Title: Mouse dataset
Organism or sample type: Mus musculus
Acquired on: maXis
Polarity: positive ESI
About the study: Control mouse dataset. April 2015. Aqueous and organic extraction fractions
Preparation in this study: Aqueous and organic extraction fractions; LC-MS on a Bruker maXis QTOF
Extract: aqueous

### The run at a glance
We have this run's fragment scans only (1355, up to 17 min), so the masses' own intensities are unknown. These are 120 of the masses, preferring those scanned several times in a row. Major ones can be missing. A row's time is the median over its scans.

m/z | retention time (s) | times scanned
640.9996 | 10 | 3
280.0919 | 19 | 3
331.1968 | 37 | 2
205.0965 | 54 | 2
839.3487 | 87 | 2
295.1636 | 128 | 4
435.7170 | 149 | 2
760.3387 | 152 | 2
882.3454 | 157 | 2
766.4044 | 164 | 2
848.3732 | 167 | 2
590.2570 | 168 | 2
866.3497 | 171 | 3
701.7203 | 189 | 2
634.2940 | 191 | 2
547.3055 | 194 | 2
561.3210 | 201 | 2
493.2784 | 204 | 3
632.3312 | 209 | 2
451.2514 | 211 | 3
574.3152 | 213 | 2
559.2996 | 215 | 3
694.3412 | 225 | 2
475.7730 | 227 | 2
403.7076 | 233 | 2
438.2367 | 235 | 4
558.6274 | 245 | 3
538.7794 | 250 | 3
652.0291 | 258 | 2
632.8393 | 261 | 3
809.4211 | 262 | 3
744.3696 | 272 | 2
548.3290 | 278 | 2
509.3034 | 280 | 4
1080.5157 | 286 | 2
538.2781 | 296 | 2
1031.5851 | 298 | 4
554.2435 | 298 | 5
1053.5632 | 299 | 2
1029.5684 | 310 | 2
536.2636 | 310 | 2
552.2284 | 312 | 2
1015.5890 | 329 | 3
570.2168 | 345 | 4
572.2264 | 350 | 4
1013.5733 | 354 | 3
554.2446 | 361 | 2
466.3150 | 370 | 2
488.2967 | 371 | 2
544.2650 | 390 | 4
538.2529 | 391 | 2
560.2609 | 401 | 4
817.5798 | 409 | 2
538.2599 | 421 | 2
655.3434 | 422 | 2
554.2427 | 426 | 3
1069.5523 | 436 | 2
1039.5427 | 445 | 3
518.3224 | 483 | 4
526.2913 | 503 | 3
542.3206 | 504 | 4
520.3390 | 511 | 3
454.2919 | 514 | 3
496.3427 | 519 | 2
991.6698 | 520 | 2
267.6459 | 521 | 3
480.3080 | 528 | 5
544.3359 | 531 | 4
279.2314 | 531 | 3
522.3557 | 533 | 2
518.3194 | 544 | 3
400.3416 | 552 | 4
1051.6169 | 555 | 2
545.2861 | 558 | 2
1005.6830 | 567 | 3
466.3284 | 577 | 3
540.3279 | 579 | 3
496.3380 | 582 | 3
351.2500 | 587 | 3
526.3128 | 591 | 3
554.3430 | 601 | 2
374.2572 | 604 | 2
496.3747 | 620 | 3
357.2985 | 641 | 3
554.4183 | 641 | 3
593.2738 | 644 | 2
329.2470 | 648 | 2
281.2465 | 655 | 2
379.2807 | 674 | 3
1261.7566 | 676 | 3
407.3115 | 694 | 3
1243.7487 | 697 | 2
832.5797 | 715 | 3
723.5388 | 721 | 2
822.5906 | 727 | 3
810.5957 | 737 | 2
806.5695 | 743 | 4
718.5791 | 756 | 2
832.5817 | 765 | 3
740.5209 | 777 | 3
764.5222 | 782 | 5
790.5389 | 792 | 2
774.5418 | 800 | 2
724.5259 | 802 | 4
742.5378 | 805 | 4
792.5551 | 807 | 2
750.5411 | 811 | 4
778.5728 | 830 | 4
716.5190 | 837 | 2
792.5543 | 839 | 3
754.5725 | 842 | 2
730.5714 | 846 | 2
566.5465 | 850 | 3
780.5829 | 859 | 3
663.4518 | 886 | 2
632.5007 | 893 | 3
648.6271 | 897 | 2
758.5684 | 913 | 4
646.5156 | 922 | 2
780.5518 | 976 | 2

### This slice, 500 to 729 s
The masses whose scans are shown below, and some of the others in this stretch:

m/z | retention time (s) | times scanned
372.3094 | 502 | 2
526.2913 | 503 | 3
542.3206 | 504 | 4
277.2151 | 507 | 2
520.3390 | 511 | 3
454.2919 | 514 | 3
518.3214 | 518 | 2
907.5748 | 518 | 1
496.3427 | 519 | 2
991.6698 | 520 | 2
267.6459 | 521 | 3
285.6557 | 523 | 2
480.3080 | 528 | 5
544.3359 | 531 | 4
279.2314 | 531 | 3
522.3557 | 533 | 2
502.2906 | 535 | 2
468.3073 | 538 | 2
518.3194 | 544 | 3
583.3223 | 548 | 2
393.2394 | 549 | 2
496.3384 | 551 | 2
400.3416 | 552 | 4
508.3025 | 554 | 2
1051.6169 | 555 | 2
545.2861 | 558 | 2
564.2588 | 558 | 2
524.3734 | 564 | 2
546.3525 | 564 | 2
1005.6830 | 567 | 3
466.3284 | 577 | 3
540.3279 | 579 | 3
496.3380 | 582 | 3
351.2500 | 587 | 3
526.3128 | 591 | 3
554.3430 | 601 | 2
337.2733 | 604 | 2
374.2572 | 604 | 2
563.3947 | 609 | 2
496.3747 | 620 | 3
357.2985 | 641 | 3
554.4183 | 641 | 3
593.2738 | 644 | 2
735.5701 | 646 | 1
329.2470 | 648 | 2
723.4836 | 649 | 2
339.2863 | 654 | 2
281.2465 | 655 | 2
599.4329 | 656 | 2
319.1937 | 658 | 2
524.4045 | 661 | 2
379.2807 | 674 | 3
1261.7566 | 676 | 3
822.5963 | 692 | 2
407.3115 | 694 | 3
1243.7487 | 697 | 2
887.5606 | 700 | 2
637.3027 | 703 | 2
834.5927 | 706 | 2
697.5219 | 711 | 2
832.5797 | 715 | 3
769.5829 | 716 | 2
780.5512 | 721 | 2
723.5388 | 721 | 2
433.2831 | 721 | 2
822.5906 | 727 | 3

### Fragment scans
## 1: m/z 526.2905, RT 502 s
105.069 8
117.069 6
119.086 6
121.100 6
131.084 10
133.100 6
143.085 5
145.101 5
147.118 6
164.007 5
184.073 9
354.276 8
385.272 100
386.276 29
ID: Fragment formulas: 184.073 C5H15NO4P+, 131.084 C10H11+. The ion is C27H45NO7P+. Likely class: Glycerophospholipids.

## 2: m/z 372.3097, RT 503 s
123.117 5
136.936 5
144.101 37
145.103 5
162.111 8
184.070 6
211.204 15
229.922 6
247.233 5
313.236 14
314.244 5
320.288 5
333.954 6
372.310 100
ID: Assigned product ions: 211.204 C14H27O+, 144.101 C7H14NO2+. The ion is C21H42NO4+.

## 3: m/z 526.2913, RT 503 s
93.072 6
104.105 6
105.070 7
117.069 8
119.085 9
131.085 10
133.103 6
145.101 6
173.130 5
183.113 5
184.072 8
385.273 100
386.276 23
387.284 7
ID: Fragment formulas: 385.273 C25H37O3+, 184.072 C5H15NO4P+, 131.085 C10H11+, 119.085 C9H11+, 117.069 C9H9+, 105.070 C8H9+. The ion is C27H45NO7P+.

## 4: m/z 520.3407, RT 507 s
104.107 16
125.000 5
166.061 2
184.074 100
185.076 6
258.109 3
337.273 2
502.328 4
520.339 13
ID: Peaks explained: 125.000 C2H6O4P+, 104.107 C5H14NO+. [M+H]+ of LPC 18:2, C26H50NO7P (rule-based lipid annotation).

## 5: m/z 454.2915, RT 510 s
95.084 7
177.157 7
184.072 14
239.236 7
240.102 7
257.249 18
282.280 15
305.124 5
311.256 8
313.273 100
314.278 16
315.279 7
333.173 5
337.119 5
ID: Assigned ions: 313.273 C19H37O3+, 282.280 C18H36NO+, 184.072 C5H15NO4P+. The ion is C21H45NO7P+.

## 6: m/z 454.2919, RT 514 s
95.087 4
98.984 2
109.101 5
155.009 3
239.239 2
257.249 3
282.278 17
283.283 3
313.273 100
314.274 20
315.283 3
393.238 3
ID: Fragment formulas: 313.273 C19H37O3+, 282.278 C18H36NO+, 109.101 C8H13+. Level 3: LPE 16:0 | C21H44NO7P | [M+H]+.

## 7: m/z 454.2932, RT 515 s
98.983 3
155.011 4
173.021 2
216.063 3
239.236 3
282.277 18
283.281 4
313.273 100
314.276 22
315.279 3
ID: Assigned ions: 313.273 C19H37O3+, 282.277 C18H36NO+. lysophosphatidylethanolamine; LPE 16:0; C21H44NO7P; [M+H]+.

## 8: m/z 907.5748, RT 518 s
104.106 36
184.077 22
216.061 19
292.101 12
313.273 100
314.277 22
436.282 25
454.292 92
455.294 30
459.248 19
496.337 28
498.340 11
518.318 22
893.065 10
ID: Elutes with scan 6, and together they fit one molecule, C21H44NO7P, as [M+H]+ there and [2M+H]+ here. The ion is then C42H89N2O14P2+.

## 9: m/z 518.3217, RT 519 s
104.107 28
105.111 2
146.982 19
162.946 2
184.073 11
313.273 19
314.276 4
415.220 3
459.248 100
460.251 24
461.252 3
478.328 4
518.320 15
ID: Lipid LPC 16:0 (C24H50NO7P, [M+Na]+); chains and positions are not fixed.

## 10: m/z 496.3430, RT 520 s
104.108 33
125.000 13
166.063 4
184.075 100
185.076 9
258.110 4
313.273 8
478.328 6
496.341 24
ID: Comes out with scan 9, and the two masses fit one molecule, C24H50NO7P, as [M+Na]+ there and [M+H]+ here. That would make the ion C24H51NO7P+.

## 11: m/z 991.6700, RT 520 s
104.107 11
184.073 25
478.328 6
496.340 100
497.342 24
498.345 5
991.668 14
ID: Elutes with scan 9, and the two masses fit one molecule, C24H50NO7P, as [M+Na]+ there and [2M+H]+ here. So this ion is probably C48H101N2O14P2+.

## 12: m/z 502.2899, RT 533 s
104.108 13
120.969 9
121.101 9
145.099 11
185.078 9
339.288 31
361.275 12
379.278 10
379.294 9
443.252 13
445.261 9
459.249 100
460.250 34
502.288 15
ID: Assigned ions: 459.249 C21H41NaO7P+, 379.278 C21H40NaO4+. The ion is C23H46NNaO7P+.

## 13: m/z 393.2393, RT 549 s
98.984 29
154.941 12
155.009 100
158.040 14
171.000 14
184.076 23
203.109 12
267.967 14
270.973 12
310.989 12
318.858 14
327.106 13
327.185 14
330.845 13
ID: Assigned ions: 155.009 C3H8O5P+, 98.984 H4O4P+. Best ion formula, uncertain: C19H38O6P+. Much of the strong signal is not assigned to this ion.

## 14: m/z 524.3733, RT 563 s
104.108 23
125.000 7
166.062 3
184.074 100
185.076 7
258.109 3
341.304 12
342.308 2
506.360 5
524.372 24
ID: Losses: H2O (water) to 506.360, C5H14NO4P (phosphocholine) to 341.304. Marker ions: 104.108 choline. C26H54NO7P, seen as [M+H]+: LPC 18:0.

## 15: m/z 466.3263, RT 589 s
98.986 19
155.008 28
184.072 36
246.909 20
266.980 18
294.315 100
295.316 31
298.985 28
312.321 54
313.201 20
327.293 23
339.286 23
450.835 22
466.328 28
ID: Best ion formula, uncertain: C23H49NO6P+. This scan alone may not settle the call.

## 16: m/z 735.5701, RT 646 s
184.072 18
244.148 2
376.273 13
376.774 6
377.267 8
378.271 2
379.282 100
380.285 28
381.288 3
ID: The ion is C42H80NaO8+.

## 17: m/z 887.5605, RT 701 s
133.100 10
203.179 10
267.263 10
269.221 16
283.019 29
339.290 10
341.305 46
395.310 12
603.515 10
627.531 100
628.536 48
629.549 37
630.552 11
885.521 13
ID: Assigned ions: 629.549 C41H73O4+, 627.531 C41H71O4+, 341.305 C21H41O3+, 283.019 C8H12O9P+. Ion C47H84O13P+, likely [M+H]+ of C47H83O13P; structure open.

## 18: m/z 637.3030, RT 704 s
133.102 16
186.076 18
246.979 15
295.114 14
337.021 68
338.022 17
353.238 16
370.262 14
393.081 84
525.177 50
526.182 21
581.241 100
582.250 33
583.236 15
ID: Neutral losses: C4H8 to 581.241. Best ion formula, uncertain: C23H46N6NaO13+. This scan alone may not settle the call.
Possible structures for C23H46N6O13 [M+Na]+ (probability):
Neomycin, NCC1OC(OC2C(CO)OC(OC3C(O)C(N)CC(N)C3OC3OC(CN)C(O)C(O)C3N)C2O)C(N)C(O)C1O, p=28%
other, p=72%

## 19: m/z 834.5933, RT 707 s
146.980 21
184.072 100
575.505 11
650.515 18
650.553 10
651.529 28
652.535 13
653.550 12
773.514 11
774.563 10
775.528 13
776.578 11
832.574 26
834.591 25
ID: Assigned ions: 775.528 C45H76O8P+, 184.072 C5H15NO4P+. Ion C48H85NO8P+, likely [M+H]+ of C48H84NO8P; structure open. Likely class: Glycerophospholipids.

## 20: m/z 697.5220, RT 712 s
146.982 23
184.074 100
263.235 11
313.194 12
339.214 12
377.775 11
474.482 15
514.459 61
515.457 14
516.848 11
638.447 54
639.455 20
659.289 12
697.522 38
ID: Neutral losses: C3H9N to 638.447. Peaks explained: 638.447 C34H66NNaO6P+, 146.982 C2H5NaO4P+. Best ion formula, uncertain: C37H75N2NaO6P+.

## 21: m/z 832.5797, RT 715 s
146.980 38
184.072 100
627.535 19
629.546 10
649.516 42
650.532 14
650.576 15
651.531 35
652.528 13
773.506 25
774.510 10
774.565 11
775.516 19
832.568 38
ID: Neutral losses: C3H9N to 773.506. Fragments: 773.506 C45H74O8P+, 629.546 C41H73O4+, 184.072 C5H15NO4P+. Probably PC 40:7, C48H82NO8P, as [M+H]+.

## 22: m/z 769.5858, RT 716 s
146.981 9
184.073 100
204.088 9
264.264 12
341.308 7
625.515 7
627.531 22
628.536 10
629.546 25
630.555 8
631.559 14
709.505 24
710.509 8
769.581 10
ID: A weak lead: SM 38:4;O3, C43H81N2O7P, [M+H]+.

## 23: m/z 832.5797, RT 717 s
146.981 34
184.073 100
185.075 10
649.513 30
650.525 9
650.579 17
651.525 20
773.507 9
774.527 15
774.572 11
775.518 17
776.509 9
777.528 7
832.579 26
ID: Assigned ions: 774.572 C46H81NO6P+, 773.507 C45H74O8P+, 184.073 C5H15NO4P+. Ion C48H83NO8P+, likely [M+H]+ of C48H82NO8P; structure open. Likely class: Glycerophospholipids.

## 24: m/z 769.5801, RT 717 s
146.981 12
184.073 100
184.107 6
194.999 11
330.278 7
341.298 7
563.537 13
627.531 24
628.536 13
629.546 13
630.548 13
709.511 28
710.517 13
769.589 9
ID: Best ion formula, uncertain: C43H82N2O7P+. Another ion of the same compound would help confirm this.

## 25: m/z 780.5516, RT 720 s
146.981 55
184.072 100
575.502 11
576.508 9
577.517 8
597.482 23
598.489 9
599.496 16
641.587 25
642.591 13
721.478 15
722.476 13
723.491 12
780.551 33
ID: Neutral losses: C3H9N to 721.478. Fragments: 723.491 C39H73NaO8P+, 721.478 C39H71NaO8P+, 146.981 C2H5NaO4P+. Best ion formula, uncertain: C42H80NNaO8P+. Likely class: Glycerophospholipids.

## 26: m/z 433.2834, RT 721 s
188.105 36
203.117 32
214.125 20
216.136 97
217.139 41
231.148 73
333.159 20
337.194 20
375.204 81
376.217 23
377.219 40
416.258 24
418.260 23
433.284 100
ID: Neutral losses: NH3 to 416.258, C4H8 to 377.219. Fragments: 377.219 C24H29N2O2+, 375.204 C24H27N2O2+, 231.148 C14H19N2O+, 216.136 C14H18NO+, 203.117 C12H15N2O+, 188.105 C12H14NO+. [M+H]+ of C28H36N2O2; best candidate, uncertain: CCOc1ccc2c(c1)C(C)=CC(C)(C)N2c1cc(OCC)cc2c1NC(C)(C)C=C2C.
Possible structures for C28H36N2O2 [M+H]+ (probability):
CCOc1ccc2c(c1)C(C)=CC(C)(C)N2c1cc(OCC)cc2c1NC(C)(C)C=C2C, p=69%
other, p=31%

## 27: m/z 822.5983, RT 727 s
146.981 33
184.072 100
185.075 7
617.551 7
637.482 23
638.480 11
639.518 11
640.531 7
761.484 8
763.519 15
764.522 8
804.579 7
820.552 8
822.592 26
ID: Assigned product ions: 763.519 C44H76O8P+, 184.072 C5H15NO4P+. Ion C47H85NO8P+, likely [M+H]+ of C47H84NO8P; structure open. Likely class: Glycerophospholipids.

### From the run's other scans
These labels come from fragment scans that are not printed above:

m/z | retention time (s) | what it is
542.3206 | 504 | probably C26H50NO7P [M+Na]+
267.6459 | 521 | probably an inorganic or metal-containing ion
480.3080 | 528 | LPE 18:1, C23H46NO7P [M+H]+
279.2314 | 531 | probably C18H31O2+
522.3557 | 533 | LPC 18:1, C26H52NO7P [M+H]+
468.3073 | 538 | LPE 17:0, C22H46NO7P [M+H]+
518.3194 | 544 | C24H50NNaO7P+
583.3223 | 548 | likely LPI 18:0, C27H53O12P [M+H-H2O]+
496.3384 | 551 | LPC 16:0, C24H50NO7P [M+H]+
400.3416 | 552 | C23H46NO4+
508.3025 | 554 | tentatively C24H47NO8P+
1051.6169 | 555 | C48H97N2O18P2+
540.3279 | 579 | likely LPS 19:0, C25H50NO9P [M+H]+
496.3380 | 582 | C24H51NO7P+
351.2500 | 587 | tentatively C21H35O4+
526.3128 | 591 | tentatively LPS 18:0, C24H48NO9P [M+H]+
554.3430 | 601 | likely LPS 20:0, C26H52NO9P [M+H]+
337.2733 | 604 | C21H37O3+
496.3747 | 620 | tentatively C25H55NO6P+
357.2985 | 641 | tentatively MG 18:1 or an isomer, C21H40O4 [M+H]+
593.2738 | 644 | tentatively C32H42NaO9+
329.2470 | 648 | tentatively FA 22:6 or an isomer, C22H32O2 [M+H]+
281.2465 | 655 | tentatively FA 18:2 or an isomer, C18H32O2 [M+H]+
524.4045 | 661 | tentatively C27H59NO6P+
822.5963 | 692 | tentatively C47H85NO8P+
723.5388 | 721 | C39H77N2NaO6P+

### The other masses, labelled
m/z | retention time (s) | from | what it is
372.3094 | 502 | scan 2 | C21H42NO4+
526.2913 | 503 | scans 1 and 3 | C27H45NO7P+
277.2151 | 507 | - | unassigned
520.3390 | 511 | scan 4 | LPC 18:2, C26H50NO7P [M+H]+
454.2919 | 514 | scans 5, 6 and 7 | LPE 16:0, C21H44NO7P [M+H]+
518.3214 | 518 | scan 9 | LPC 16:0, C24H50NO7P [M+Na]+
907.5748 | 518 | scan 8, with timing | probably [2M+H]+ of the molecule that gives 454.2919 (LPE 16:0)
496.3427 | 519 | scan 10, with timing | probably [M+H]+ of the molecule that gives 518.3214 (LPC 16:0)
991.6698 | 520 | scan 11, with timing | probably [2M+H]+ of the molecule that gives 518.3214 (LPC 16:0)
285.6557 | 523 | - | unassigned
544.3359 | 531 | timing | probably [M+Na]+ of the molecule that gives 522.3557 (LPC 18:1)
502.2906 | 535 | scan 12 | C23H46NNaO7P+
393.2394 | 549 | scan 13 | tentatively C19H38O6P+ (the spectrum may be mixed)
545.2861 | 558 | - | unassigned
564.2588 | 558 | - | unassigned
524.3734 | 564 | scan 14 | putatively LPC 18:0, C26H54NO7P [M+H]+
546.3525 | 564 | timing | probably [M+Na]+ of the molecule that gives 524.3734 (putatively LPC 18:0)
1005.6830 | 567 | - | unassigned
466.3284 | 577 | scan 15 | tentatively C23H49NO6P+
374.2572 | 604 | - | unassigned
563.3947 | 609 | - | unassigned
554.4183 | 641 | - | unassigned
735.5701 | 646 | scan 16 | C42H80NaO8+
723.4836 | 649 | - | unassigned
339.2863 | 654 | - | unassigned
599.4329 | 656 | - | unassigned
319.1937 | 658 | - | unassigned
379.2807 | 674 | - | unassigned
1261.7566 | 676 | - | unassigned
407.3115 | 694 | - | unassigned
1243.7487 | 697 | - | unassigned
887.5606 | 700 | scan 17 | probably C47H83O13P [M+H]+
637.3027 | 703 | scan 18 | tentatively C23H46N6NaO13+
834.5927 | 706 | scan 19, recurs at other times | probably C48H84NO8P [M+H]+ (perhaps background, or a peak's tail)
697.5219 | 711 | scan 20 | tentatively C37H75N2NaO6P+
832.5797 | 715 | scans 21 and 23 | likely PC 40:7, C48H82NO8P [M+H]+
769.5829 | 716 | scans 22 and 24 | tentatively SM 38:4;O3, C43H81N2O7P [M+H]+
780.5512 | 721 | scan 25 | tentatively C42H80NNaO8P+
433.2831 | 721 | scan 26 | tentatively CCOc1ccc2c(c1)C(C)=CC(C)(C)N2c1cc(OCC)cc2c1NC(C)(C)C=C2C, C28H36N2O2 [M+H]+, usually a lab contaminant
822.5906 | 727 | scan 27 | probably C47H84NO8P [M+H]+

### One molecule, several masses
- At 514 s, 2 masses probably come from one molecule, LPE 16:0 (C21H44NO7P): 454.2919 [M+H]+ and 907.5748 [2M+H]+.
- At 518 s, 3 masses probably come from one molecule, LPC 16:0 (C24H50NO7P): 518.3214 [M+Na]+, 496.3427 [M+H]+ and 991.6698 [2M+H]+.
- At 533 s, 2 masses probably come from one molecule, LPC 18:1 (C26H52NO7P): 522.3557 [M+H]+ and 544.3359 [M+Na]+.
- At 564 s, 2 masses probably come from one molecule, putatively LPC 18:0 (C26H54NO7P): 524.3734 [M+H]+ and 546.3525 [M+Na]+.